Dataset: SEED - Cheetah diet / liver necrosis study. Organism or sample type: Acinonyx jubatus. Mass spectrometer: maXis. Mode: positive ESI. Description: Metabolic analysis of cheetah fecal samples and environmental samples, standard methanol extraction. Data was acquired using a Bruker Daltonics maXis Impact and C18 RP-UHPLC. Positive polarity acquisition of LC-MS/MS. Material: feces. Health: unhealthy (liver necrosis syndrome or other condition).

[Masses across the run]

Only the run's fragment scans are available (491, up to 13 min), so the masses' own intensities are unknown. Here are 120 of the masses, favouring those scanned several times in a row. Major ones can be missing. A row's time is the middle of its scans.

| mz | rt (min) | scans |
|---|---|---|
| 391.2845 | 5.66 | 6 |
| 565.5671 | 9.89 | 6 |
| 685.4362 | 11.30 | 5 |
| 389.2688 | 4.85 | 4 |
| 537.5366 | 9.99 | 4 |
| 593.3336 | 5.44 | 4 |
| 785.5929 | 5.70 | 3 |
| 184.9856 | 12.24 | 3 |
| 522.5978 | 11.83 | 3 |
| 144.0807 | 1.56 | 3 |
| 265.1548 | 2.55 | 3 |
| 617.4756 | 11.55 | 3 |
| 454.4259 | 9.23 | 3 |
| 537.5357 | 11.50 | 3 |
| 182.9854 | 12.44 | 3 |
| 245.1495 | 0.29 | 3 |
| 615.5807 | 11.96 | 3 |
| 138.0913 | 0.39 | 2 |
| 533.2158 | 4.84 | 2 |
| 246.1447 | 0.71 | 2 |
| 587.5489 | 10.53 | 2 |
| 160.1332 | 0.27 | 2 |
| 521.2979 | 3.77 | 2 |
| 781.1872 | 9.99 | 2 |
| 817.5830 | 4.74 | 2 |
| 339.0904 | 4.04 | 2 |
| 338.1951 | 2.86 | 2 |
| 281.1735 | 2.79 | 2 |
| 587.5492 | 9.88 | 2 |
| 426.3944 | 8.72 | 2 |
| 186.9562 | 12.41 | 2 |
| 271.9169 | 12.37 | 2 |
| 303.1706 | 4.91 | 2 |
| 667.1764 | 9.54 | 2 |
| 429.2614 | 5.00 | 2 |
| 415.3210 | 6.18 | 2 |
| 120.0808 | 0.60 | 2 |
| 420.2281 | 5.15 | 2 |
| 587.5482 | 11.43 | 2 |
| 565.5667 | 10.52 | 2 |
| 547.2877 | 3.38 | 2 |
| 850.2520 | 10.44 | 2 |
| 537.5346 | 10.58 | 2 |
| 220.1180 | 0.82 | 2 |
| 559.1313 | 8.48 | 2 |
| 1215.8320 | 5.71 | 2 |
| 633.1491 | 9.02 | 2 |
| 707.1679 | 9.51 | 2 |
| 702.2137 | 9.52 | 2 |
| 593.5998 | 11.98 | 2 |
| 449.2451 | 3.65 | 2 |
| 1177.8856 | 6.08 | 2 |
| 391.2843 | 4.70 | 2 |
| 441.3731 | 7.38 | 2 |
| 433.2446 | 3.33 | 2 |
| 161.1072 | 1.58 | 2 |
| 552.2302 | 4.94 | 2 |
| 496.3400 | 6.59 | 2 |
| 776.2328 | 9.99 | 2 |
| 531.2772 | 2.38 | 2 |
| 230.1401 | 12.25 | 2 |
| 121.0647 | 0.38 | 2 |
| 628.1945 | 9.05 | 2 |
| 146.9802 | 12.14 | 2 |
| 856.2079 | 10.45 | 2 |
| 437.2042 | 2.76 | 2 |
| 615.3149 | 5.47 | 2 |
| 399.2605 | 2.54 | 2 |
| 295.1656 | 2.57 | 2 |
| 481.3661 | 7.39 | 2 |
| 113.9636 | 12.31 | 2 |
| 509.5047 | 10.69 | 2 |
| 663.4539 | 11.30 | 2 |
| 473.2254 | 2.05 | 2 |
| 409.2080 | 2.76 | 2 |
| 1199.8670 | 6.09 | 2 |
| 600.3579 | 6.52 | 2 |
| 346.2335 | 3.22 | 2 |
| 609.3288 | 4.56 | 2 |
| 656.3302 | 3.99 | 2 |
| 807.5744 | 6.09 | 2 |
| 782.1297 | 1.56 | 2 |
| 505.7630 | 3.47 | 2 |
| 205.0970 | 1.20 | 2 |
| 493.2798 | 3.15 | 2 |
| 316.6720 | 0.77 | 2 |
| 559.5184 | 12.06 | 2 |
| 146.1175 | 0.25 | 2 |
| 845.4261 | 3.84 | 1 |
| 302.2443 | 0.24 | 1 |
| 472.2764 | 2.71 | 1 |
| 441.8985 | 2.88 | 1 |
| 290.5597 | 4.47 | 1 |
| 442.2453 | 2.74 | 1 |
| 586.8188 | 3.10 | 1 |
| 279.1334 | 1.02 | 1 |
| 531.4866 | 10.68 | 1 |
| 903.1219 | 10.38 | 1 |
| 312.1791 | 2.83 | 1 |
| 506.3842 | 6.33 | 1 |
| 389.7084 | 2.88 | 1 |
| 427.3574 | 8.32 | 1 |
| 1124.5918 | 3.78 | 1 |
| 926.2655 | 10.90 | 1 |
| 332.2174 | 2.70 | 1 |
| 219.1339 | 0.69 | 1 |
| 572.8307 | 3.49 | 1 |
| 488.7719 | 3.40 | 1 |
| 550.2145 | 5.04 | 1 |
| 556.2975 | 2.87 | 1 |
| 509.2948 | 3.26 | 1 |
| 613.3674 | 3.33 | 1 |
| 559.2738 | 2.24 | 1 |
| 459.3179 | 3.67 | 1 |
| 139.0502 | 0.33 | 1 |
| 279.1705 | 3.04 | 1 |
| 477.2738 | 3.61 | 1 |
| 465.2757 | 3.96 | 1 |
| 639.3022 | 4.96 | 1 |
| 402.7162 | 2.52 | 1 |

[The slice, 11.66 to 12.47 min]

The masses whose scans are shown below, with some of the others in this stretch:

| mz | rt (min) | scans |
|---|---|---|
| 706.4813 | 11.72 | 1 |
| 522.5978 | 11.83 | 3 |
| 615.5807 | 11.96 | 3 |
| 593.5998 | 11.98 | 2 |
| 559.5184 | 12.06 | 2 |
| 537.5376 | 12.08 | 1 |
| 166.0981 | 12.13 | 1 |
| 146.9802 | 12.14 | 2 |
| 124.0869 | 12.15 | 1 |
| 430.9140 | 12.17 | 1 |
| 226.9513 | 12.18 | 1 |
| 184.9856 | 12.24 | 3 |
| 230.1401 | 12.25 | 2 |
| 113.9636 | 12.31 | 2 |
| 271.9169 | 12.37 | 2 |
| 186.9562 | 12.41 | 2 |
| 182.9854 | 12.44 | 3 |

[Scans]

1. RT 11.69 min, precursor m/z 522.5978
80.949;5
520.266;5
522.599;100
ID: Composition C36H76N+; not identified further. A better scan would help confirm this.

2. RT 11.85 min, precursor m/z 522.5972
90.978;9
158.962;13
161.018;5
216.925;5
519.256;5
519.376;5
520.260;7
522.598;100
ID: Ion formula probably C36H76N+. A better scan would help confirm this.

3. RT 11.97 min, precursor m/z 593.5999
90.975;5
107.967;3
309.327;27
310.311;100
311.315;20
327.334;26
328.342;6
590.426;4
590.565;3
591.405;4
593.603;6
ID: Ranked ion formulas (unconfirmed): C38H77N2O2+ 0.31. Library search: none.

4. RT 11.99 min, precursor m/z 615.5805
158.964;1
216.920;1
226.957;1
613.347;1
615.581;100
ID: Composition C38H76N2NaO2+; not identified further. This ion alone may not settle the call.

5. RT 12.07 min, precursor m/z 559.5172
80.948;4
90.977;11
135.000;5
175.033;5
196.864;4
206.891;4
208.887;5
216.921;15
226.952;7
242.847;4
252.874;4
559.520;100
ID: Reads as inorganic or metal-containing ion.

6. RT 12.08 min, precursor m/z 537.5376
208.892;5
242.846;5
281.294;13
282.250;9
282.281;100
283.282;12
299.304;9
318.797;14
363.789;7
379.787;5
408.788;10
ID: Ion formula probably C34H69N2O2+. A better scan would help confirm this.

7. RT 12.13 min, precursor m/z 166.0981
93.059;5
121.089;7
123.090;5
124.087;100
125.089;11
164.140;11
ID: Losses from the precursor: C2H2O to 124.087. Ion formula probably C8H12N3O+. A better scan would help confirm this.

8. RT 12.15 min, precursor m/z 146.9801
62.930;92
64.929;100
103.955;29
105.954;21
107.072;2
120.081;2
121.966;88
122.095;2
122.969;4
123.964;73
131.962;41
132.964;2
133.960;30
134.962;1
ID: Reads as inorganic or metal-containing ion.

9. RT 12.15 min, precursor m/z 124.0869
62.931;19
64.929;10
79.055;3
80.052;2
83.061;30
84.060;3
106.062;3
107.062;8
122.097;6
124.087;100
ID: Losses from the precursor: NH3 to 107.062. Composition C6H10N3+; not identified further. A better scan would help confirm this.

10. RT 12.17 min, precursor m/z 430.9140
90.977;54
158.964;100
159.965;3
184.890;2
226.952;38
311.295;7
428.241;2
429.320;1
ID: Reads as salt cluster ion.

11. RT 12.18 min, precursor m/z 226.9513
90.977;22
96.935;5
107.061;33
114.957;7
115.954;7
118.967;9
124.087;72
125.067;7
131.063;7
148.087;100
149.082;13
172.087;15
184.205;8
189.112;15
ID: Reads as salt cluster ion. A better scan would help confirm this.

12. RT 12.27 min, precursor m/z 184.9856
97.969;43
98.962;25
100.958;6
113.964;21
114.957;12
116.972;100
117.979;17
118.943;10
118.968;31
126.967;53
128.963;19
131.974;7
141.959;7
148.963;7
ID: Reads as inorganic or metal-containing ion.

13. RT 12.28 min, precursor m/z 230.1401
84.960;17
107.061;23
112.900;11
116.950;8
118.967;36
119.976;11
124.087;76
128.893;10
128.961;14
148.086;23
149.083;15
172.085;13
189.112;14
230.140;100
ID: Ion formula probably C12H16N5+. A better scan would help confirm this.

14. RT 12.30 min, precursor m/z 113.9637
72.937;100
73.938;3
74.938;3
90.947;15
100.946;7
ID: Reads as inorganic or metal-containing ion.

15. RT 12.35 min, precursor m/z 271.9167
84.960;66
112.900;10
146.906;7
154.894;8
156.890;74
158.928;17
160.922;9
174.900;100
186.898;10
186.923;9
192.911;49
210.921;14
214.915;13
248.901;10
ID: Reads as inorganic or metal-containing ion.

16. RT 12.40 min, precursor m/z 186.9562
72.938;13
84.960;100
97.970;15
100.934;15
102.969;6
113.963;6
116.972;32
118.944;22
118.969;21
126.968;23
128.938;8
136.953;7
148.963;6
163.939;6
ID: Reads as inorganic or metal-containing ion.

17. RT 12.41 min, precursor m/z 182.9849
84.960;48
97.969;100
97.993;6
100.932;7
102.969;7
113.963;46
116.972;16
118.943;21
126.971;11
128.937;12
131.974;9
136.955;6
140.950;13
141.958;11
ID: Reads as inorganic or metal-containing ion.

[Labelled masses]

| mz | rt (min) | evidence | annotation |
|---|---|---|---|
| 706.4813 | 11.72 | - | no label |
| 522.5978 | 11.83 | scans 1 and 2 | probably C36H76N+ |
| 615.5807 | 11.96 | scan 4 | probably C38H76N2NaO2+ |
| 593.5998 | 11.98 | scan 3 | no label |
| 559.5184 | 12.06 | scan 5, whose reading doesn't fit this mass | no label |
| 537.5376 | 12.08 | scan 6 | tentatively C34H69N2O2+ |
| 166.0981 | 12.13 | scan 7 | tentatively C8H12N3O+ |
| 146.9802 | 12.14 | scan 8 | probably an inorganic or metal-containing ion |
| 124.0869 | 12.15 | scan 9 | probably C6H10N3+ |
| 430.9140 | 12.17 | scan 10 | probably a salt cluster ion |
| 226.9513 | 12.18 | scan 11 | probably a salt cluster ion |
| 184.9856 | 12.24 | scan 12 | probably an inorganic or metal-containing ion |
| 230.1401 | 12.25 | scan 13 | tentatively C12H16N5+ |
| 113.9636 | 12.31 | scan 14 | probably an inorganic or metal-containing ion |
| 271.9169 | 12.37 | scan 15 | probably an inorganic or metal-containing ion |
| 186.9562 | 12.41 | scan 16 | probably an inorganic or metal-containing ion |
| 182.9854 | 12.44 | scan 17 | probably an inorganic or metal-containing ion |